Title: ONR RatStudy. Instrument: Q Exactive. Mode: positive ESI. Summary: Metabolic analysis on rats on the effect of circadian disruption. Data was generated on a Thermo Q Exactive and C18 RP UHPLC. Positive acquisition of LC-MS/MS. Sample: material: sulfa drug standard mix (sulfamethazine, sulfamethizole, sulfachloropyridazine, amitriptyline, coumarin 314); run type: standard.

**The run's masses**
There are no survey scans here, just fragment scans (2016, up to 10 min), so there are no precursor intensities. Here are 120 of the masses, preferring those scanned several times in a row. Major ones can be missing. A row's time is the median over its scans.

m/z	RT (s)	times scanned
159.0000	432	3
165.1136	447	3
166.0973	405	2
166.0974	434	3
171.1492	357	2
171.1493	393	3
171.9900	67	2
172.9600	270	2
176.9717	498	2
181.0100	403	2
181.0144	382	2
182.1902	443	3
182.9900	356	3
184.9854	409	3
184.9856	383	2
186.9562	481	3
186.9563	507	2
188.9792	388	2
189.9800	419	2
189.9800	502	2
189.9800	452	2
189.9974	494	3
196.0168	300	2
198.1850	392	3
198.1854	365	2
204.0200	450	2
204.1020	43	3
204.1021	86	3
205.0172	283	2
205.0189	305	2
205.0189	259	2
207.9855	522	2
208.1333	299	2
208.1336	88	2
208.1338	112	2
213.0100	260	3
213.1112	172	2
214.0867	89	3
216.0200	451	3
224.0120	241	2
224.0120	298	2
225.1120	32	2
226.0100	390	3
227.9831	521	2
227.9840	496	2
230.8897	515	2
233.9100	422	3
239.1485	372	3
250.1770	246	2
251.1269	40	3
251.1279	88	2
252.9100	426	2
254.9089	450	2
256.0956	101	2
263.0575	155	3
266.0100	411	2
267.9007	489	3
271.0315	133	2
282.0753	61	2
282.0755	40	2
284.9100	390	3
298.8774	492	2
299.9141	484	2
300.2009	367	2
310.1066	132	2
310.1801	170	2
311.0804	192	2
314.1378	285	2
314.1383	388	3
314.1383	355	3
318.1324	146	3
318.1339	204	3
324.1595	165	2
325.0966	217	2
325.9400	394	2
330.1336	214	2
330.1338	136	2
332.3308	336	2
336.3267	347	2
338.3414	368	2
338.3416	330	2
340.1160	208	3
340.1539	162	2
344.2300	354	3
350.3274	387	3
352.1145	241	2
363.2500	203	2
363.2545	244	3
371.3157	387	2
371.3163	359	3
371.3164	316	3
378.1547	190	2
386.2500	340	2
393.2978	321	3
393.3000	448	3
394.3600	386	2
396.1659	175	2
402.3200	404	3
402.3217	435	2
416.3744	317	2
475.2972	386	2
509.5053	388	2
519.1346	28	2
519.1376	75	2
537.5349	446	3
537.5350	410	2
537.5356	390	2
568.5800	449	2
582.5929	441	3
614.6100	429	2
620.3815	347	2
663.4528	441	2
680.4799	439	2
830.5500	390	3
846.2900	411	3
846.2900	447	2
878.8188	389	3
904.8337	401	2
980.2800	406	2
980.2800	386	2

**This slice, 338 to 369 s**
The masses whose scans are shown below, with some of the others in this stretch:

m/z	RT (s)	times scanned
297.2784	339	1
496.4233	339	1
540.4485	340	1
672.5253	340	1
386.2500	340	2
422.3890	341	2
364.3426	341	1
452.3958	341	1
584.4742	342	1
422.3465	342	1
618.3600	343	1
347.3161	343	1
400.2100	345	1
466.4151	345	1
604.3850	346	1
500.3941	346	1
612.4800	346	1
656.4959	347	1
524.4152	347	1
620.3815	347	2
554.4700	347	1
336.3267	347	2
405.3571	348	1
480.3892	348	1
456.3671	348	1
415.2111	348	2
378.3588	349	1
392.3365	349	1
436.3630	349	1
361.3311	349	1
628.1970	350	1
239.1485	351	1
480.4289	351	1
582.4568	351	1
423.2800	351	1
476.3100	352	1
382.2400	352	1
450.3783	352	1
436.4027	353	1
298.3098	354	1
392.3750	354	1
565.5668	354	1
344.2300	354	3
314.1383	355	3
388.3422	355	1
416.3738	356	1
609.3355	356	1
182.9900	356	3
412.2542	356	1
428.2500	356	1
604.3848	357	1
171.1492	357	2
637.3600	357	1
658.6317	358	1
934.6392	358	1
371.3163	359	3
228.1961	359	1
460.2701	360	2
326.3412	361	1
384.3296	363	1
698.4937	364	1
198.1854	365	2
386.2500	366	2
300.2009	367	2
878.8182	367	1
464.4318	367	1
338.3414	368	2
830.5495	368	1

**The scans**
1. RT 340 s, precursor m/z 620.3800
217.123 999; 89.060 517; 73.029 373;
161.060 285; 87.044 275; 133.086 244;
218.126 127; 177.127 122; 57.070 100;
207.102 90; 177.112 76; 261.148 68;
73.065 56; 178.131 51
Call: Low-mass fragments fit 89.060 C4H9O2+, 87.044 C4H7O2+, 73.029 C3H5O2+, 57.070 C4H9+. Formula: undetermined. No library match.

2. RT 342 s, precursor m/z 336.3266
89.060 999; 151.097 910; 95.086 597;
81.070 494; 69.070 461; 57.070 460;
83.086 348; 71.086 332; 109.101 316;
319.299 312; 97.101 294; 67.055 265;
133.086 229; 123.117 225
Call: Ion formula C22H42NO+; adduct and structure open. This scan alone may not settle the call.
Assigned peaks: 319.299: C22H39O+ loss of NH3; 123.117: C9H15+; 109.101: C8H13+; 97.101: C7H13+; 95.086: C7H11+; 83.086: C6H11+; 81.070: C6H9+; 71.086: C5H11+; 69.070: C5H9+; 67.055: C5H7+; 57.070: C4H9+

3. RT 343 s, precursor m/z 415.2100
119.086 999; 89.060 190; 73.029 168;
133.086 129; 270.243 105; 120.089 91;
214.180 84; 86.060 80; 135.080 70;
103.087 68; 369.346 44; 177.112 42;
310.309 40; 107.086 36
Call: Ion C24H31O6+, likely [M+H]+ of C24H30O6; structure open.
Assigned peaks: 135.080: C9H11O+; 119.086: C9H11+; 73.029: C3H5O2+

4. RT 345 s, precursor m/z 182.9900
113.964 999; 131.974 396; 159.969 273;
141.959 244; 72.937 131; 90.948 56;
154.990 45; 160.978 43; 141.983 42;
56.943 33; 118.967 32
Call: Reads as inorganic or metal-containing ion.

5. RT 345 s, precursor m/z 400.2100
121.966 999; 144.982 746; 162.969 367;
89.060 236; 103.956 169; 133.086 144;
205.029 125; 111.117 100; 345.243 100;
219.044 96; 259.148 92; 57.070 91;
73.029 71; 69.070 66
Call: Low-mass fragments fit 111.117 C8H15+, 89.060 C4H9O2+, 73.029 C3H5O2+, 69.070 C5H9+, 57.070 C4H9+. Formula: undetermined. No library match.

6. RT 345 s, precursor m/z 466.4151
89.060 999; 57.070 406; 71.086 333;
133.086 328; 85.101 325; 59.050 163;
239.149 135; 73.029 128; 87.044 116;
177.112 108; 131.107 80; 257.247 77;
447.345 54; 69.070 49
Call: Ion C25H56NO6+, likely [M+NH4]+ of C25H52O6; structure open.
Structure candidates for C25H52O6 [M+NH4]+, most likely first: CCCCCCCCCCCCCCCOCCOCCOCCOCCOCCO 43%; something else 57%
Assigned peaks: 239.149: C10H23O6+; 131.107: C7H15O2+; 87.044: C4H7O2+; 85.101: C6H13+; 73.029: C3H5O2+; 71.086: C5H11+; 69.070: C5H9+; 59.050: C3H7O+; 57.070: C4H9+

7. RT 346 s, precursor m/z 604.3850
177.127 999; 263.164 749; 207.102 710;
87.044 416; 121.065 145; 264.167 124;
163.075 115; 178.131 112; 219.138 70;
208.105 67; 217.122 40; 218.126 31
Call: Likely Cc1cc(CCC(=O)OCCOCCOCCOC(=O)CCc2cc(C)c(O)c(C(C)(C)C)c2)cc(C(C)(C)C)c1O (C34H50O8, [M+NH4]+). Class: Benzene and substituted derivatives.
Structure candidates for C34H50O8 [M+NH4]+, most likely first: Cc1cc(CCC(=O)OCCOCCOCCOC(=O)CCc2cc(C)c(O)c(C(C)(C)C)c2)cc(C(C)(C)C)c1O 85%; something else 15%
Assigned peaks: 263.164: C16H23O3+; 219.138: C14H19O2+; 217.122: C14H17O2+; 207.102: C12H15O3+; 177.127: C12H17O+; 163.075: C10H11O2+; 121.065: C8H9O+; 87.044: C4H7O2+

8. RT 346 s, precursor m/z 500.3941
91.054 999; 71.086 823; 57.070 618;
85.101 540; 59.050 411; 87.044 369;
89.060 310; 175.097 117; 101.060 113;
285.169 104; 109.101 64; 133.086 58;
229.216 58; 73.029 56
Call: Ion formula probably C28H54NO6+. Another ion of the same compound would help confirm this.
Assigned peaks: 285.169: C15H25O5+; 229.216: C14H29O2+; 175.097: C8H15O4+; 109.101: C8H13+; 101.060: C5H9O2+; 91.054: C7H7+; 87.044: C4H7O2+; 85.101: C6H13+; 73.029: C3H5O2+; 71.086: C5H11+; 59.050: C3H7O+; 57.070: C4H9+

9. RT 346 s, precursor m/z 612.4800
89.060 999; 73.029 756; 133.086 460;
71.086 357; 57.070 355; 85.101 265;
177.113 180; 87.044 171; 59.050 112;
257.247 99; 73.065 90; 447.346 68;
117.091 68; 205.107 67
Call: Low-mass fragments fit 89.060 C4H9O2+, 87.044 C4H7O2+, 85.101 C6H13+, 73.029 C3H5O2+, 71.086 C5H11+, 59.050 C3H7O+, 57.070 C4H9+. Formula candidates: C35H66NO7+, score 0.27. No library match.

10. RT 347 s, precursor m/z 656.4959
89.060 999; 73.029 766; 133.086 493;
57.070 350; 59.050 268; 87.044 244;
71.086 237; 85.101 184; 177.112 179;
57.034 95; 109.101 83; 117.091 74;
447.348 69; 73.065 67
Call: Ion C33H70NO11+, likely [M+NH4]+ of C33H66O11; structure open.
Structure candidates for C33H66O11 [M+NH4]+, most likely first: CCCCCCCCCCCCCOCCOCCOCCOCCOCCOCCOCCOCCOCCC(=O)OC 5%; CCCCCCCCCCCCCOCCOCCOCCOCCOCCOCCOCCOCCOCCOC(C)=O 5%; CCCCCCCCCCOCCOCCOCCOCCOCCOCCOCCOCCOCCC(=O)OC(C)(C)C 3%; something else 87%
Assigned peaks: 177.112: C8H17O4+; 133.086: C6H13O3+; 117.091: C6H13O2+; 109.101: C8H13+; 89.060: C4H9O2+; 87.044: C4H7O2+; 85.101: C6H13+; 73.065: C4H9O+; 73.029: C3H5O2+; 71.086: C5H11+; 59.050: C3H7O+; 57.070: C4H9+; 57.034: C3H5O+

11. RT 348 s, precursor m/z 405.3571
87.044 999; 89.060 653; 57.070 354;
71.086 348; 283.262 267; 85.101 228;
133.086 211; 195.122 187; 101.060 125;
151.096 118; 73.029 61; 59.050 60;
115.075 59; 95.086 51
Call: Ion C23H49O5+, likely [M+H]+ of C23H48O5; structure open. Class: Organooxygen compounds.
Assigned peaks: 195.122: C8H19O5+; 151.096: C6H15O4+; 115.075: C6H11O2+; 101.060: C5H9O2+; 95.086: C7H11+; 87.044: C4H7O2+; 85.101: C6H13+; 73.029: C3H5O2+; 71.086: C5H11+; 59.050: C3H7O+; 57.070: C4H9+

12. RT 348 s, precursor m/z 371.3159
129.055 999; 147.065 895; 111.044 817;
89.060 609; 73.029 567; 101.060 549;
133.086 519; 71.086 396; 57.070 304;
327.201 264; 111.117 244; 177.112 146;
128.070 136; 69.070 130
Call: Likely Di(2-ethylhexyl) adipate, CCCCC(CC)COC(=O)CCCCC(=O)OCC(CC)CCCC (C22H42O4, [M+H]+). Class: Fatty Acyls. This scan alone may not settle the call.
Structure candidates for C22H42O4 [M+H]+, most likely first: Di(2-ethylhexyl) adipate, CCCCC(CC)COC(=O)CCCCC(=O)OCC(CC)CCCC 81%; something else 19%
Assigned peaks: 147.065: C6H11O4+; 129.055: C6H9O3+; 111.117: C8H15+; 111.044: C6H7O2+; 101.060: C5H9O2+; 73.029: C3H5O2+; 71.086: C5H11+; 69.070: C5H9+; 57.070: C4H9+

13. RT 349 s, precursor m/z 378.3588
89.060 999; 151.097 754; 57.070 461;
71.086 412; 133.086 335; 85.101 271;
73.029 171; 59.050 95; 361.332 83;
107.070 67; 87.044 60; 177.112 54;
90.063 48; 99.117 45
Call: Tentatively 2-[2-(2-pentadecoxyethoxy)ethoxy]ethanol, CCCCCCCCCCCCCCCOCCOCCOCCO or a related isomer (C21H44O4, [M+NH4]+).
Assigned peaks: 361.332: C21H45O4+ loss of NH3; 151.097: C6H15O4+; 107.070: C4H11O3+; 99.117: C7H15+; 87.044: C4H7O2+; 85.101: C6H13+; 73.029: C3H5O2+; 71.086: C5H11+; 59.050: C3H7O+; 57.070: C4H9+

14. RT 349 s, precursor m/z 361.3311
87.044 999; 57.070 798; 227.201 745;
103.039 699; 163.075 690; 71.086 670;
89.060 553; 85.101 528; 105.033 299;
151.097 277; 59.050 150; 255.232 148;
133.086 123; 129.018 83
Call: Comes out with scan 13, and together they fit one molecule, C21H44O4, as [M+NH4]+ there and [M+H]+ here. So this ion is probably C21H45O4+.
Assigned peaks: 151.097: C6H15O4+; 103.039: C4H7O3+; 87.044: C4H7O2+; 85.101: C6H13+; 71.086: C5H11+; 59.050: C3H7O+; 57.070: C4H9+

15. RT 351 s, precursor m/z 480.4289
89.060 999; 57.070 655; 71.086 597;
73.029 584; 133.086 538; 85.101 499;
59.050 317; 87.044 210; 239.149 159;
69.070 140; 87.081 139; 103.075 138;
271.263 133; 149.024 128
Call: Ion C26H58NO6+, likely [M+NH4]+ of C26H54O6; structure open.
Structure candidates for C26H54O6 [M+NH4]+, most likely first: 2-[2-[2-[2-(2-hexadecoxyethoxy)ethoxy]ethoxy]ethoxy]ethanol, CCCCCCCCCCCCCCCCOCCOCCOCCOCCOCCO 48%; something else 52%
Assigned peaks: 239.149: C10H23O6+; 103.075: C5H11O2+; 87.081: C5H11O+; 87.044: C4H7O2+; 85.101: C6H13+; 73.029: C3H5O2+; 71.086: C5H11+; 69.070: C5H9+; 59.050: C3H7O+; 57.070: C4H9+

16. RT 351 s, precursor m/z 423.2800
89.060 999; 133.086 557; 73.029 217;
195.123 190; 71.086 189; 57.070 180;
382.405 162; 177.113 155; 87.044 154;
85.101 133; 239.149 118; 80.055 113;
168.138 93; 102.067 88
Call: Low-mass fragments fit 89.060 C4H9O2+, 87.044 C4H7O2+, 85.101 C6H13+, 73.029 C3H5O2+, 71.086 C5H11+, 57.070 C4H9+. Formula: undetermined. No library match.

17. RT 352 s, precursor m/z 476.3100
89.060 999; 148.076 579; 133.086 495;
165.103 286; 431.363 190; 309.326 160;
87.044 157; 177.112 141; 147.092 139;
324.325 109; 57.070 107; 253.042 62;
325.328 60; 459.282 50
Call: Ion formula probably C20H46NO11+.
Assigned peaks: 459.282: C20H43O11+ loss of NH3; 177.112: C8H17O4+; 133.086: C6H13O3+; 89.060: C4H9O2+; 87.044: C4H7O2+; 57.070: C4H9+

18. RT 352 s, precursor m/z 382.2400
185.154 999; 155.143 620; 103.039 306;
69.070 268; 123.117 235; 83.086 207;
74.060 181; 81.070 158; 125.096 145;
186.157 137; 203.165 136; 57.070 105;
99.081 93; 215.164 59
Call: Ion C17H36NO8+, likely [M+NH4]+ of C17H32O8; structure open.
Assigned peaks: 215.164: C12H23O3+; 203.165: C11H23O3+; 185.154: C11H21O2+; 155.143: C10H19O+; 125.096: C8H13O+; 123.117: C9H15+; 103.039: C4H7O3+; 99.081: C6H11O+; 83.086: C6H11+; 81.070: C6H9+; 69.070: C5H9+; 57.070: C4H9+

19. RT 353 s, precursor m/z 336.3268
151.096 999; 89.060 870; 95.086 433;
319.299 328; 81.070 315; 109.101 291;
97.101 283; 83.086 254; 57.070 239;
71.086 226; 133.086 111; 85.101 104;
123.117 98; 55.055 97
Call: Ion formula probably C22H42NO+. This spectrum alone may not be enough to confirm it.
Assigned peaks: 319.299: C22H39O+ loss of NH3; 123.117: C9H15+; 109.101: C8H13+; 97.101: C7H13+; 95.086: C7H11+; 85.101: C6H13+; 83.086: C6H11+; 81.070: C6H9+; 71.086: C5H11+; 57.070: C4H9+; 55.055: C4H7+

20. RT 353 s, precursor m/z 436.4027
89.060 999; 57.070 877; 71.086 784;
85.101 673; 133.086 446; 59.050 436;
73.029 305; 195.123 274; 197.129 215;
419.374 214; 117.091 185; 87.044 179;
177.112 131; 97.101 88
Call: Ion C24H54NO5+, likely [M+NH4]+ of C24H50O5; structure open.
Structure candidates for C24H50O5 [M+NH4]+, most likely first: 2-[2-[2-(2-hexadecoxyethoxy)ethoxy]ethoxy]ethanol, CCCCCCCCCCCCCCCCOCCOCCOCCOCCO 43%; something else 57%
Assigned peaks: 419.374: C24H51O5+ loss of NH3; 195.123: C8H19O5+; 117.091: C6H13O2+; 97.101: C7H13+; 87.044: C4H7O2+; 85.101: C6H13+; 73.029: C3H5O2+; 71.086: C5H11+; 59.050: C3H7O+; 57.070: C4H9+

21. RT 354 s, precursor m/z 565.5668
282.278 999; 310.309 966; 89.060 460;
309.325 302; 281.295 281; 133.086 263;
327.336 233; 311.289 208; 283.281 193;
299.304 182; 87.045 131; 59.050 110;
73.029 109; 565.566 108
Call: [M+H]+ of C36H72N2O2; probably N-[2-(hexadecanoylamino)ethyl]octadecanamide, CCCCCCCCCCCCCCCCCC(=O)NCCNC(=O)CCCCCCCCCCCCCCC or a near isomer.
Assigned peaks: 565.566: C36H73N2O2+ (precursor); 327.336: C20H43N2O+; 310.309: C20H40NO+; 309.325: C20H41N2+; 299.304: C18H39N2O+; 282.278: C18H36NO+; 281.295: C18H37N2+; 87.045: C4H7O2+; 73.029: C3H5O2+; 59.050: C3H7O+

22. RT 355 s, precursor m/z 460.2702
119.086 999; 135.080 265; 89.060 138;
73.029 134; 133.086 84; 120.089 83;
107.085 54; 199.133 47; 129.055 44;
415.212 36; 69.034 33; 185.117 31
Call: Ion formula probably C27H34N5O2+. This scan alone may not settle the call.
Assigned peaks: 135.080: C9H11O+; 119.086: C9H11+; 107.085: C8H11+; 73.029: C3H5O2+

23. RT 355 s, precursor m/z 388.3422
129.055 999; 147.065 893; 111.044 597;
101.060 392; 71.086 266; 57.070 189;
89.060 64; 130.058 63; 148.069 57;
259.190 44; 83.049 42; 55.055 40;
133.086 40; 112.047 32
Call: Appears at about the same time as scan 12, and together they fit one molecule, C22H42O4, as [M+H]+ there and [M+NH4]+ here. Di(2-ethylhexyl) adipate, CCCCC(CC)COC(=O)CCCCC(=O)OCC(CC)CCCC or a close isomer (C22H42O4, [M+NH4]+). Class: Fatty Acyls.
Structure candidates for C22H42O4 [M+NH4]+, most likely first: Di(2-ethylhexyl) adipate, CCCCC(CC)COC(=O)CCCCC(=O)OCC(CC)CCCC 46%; something else 54%
Assigned peaks: 259.190: C14H27O4+; 147.065: C6H11O4+; 129.055: C6H9O3+; 111.044: C6H7O2+; 101.060: C5H9O2+; 83.049: C5H7O+; 71.086: C5H11+; 57.070: C4H9+; 55.055: C4H7+

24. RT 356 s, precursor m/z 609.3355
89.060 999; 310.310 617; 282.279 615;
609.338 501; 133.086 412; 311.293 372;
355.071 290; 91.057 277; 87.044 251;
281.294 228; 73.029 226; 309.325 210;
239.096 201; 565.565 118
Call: Ion formula C34H50NaO8+; adduct and structure open. Another ion of the same compound would help confirm this.

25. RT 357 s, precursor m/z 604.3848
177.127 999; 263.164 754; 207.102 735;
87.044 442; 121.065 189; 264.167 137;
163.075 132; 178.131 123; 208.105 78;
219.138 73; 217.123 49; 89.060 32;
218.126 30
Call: Likely Cc1cc(CCC(=O)OCCOCCOCCOC(=O)CCc2cc(C)c(O)c(C(C)(C)C)c2)cc(C(C)(C)C)c1O (C34H50O8, [M+NH4]+). Class: Benzene and substituted derivatives.
Structure candidates for C34H50O8 [M+NH4]+, most likely first: Cc1cc(CCC(=O)OCCOCCOCCOC(=O)CCc2cc(C)c(O)c(C(C)(C)C)c2)cc(C(C)(C)C)c1O 85%; something else 15%
Assigned peaks: 263.164: C16H23O3+; 219.138: C14H19O2+; 217.123: C14H17O2+; 207.102: C12H15O3+; 177.127: C12H17O+; 163.075: C10H11O2+; 121.065: C8H9O+; 87.044: C4H7O2+

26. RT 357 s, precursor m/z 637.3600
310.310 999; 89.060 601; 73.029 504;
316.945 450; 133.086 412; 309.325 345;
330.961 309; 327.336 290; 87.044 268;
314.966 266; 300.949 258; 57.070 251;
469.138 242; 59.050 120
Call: Low-mass fragments fit 89.060 C4H9O2+, 87.044 C4H7O2+, 73.029 C3H5O2+, 59.050 C3H7O+, 57.070 C4H9+. Formula: undetermined. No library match.

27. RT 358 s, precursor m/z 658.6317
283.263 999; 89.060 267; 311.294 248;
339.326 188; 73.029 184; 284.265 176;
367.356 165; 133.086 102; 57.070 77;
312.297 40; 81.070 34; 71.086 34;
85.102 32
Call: Low-mass fragments fit 89.060 C4H9O2+, 73.029 C3H5O2+, 57.070 C4H9+. Formula: undetermined. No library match.

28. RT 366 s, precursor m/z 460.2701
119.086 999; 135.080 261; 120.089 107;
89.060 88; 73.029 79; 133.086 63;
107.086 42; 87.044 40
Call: Ion formula probably C26H38NO6+. This scan alone may not settle the call.
Assigned peaks: 135.080: C9H11O+; 119.086: C9H11+; 107.086: C8H11+; 87.044: C4H7O2+; 73.029: C3H5O2+

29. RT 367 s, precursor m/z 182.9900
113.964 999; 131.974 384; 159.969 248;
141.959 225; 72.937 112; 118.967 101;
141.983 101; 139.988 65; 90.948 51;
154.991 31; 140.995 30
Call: Reads as inorganic or metal-containing ion.

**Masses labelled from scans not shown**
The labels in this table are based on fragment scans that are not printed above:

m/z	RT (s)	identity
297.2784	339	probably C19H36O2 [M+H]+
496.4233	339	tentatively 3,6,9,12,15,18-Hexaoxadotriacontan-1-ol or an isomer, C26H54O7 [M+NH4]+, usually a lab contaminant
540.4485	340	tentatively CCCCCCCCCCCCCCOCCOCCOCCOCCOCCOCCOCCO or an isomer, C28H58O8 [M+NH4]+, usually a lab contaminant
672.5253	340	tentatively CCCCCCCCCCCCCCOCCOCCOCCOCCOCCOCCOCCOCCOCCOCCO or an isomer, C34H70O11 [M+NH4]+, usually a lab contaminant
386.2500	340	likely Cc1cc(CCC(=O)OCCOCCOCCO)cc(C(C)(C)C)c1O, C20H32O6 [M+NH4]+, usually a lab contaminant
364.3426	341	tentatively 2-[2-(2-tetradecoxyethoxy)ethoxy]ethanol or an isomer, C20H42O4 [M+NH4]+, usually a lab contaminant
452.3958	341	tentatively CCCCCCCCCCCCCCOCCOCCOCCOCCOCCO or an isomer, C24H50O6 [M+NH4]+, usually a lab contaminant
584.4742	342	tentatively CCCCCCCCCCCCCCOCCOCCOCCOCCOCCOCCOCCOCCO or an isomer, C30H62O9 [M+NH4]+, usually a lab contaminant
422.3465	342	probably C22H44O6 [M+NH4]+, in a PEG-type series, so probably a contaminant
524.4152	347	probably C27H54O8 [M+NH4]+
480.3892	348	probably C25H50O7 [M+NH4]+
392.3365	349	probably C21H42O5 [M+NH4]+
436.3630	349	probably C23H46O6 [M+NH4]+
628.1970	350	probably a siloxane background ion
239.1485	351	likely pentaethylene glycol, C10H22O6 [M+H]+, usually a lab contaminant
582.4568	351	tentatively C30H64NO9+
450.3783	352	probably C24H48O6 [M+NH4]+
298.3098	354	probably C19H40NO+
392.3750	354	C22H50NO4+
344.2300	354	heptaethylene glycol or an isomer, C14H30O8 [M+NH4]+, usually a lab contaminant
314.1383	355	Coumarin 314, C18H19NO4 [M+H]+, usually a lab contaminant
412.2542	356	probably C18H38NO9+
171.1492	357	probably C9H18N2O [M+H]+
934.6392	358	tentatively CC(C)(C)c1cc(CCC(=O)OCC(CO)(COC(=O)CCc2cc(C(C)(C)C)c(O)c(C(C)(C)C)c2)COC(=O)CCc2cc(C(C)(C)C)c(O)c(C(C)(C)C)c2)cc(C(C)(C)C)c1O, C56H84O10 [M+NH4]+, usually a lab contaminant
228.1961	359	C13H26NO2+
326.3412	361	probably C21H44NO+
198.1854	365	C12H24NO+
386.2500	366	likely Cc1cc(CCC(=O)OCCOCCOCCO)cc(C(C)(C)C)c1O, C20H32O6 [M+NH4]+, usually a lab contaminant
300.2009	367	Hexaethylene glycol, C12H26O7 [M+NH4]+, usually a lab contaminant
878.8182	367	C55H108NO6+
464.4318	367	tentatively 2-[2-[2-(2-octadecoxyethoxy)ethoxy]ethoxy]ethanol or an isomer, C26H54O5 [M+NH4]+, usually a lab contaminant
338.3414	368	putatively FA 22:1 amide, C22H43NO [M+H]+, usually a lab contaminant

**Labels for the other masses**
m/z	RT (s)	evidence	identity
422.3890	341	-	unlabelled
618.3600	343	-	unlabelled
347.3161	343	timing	probably [M+H]+ of the molecule that gives 364.3426 (tentatively 2-[2-(2-tetradecoxyethoxy)ethoxy]ethanol or an isomer), usually a lab contaminant
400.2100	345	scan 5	unlabelled
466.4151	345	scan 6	probably C25H52O6 [M+NH4]+
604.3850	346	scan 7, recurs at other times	likely Cc1cc(CCC(=O)OCCOCCOCCOC(=O)CCc2cc(C)c(O)c(C(C)(C)C)c2)cc(C(C)(C)C)c1O, C34H50O8 [M+NH4]+, usually a lab contaminant (perhaps background, or a peak's tail)
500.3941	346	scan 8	tentatively C28H54NO6+
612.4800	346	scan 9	unlabelled
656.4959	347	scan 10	probably C33H66O11 [M+NH4]+
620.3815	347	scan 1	unlabelled
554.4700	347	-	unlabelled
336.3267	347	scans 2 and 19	probably C22H42NO+
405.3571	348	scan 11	probably C23H48O5 [M+H]+
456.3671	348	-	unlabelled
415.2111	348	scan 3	probably C24H30O6 [M+H]+
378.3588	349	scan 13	tentatively 2-[2-(2-pentadecoxyethoxy)ethoxy]ethanol or an isomer, C21H44O4 [M+NH4]+, usually a lab contaminant
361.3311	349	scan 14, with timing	probably [M+H]+ of the molecule that gives 378.3588 (tentatively 2-[2-(2-pentadecoxyethoxy)ethoxy]ethanol or an isomer), usually a lab contaminant
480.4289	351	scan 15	probably C26H54O6 [M+NH4]+
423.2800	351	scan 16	unlabelled
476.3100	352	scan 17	tentatively C20H46NO11+
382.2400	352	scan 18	probably C17H32O8 [M+NH4]+
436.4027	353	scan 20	probably C24H50O5 [M+NH4]+
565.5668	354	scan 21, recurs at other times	likely N-[2-(hexadecanoylamino)ethyl]octadecanamide or an isomer, C36H72N2O2 [M+H]+, usually a lab contaminant (perhaps background, or a peak's tail)
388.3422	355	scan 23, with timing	probably [M+NH4]+ of the molecule that gives 371.3163 (likely Di(2-ethylhexyl) adipate), usually a lab contaminant
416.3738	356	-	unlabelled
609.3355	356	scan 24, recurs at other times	probably C34H50NaO8+ (perhaps background, or a peak's tail)
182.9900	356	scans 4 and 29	probably an inorganic or metal-containing ion
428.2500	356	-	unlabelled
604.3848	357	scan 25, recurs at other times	likely Cc1cc(CCC(=O)OCCOCCOCCOC(=O)CCc2cc(C)c(O)c(C(C)(C)C)c2)cc(C(C)(C)C)c1O, C34H50O8 [M+NH4]+, usually a lab contaminant (perhaps background, or a peak's tail)
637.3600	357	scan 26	unlabelled
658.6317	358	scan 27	unlabelled
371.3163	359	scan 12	likely Di(2-ethylhexyl) adipate, C22H42O4 [M+H]+, usually a lab contaminant
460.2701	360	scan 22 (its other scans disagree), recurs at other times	tentatively C27H34N5O2+ (perhaps background, or a peak's tail)
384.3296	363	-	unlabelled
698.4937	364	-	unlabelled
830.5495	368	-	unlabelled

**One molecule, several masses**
- At 341 s, 2 masses probably come from one molecule, tentatively 2-[2-(2-tetradecoxyethoxy)ethoxy]ethanol or an isomer (C20H42O4), usually a lab contaminant: 364.3426 [M+NH4]+ and 347.3161 [M+H]+.
- At 349 s, 2 masses probably come from one molecule, tentatively 2-[2-(2-pentadecoxyethoxy)ethoxy]ethanol or an isomer (C21H44O4), usually a lab contaminant: 378.3588 [M+NH4]+ and 361.3311 [M+H]+.
- At 359 s, 2 masses probably come from one molecule, likely Di(2-ethylhexyl) adipate (C22H42O4), usually a lab contaminant: 371.3163 [M+H]+ and 388.3422 [M+NH4]+.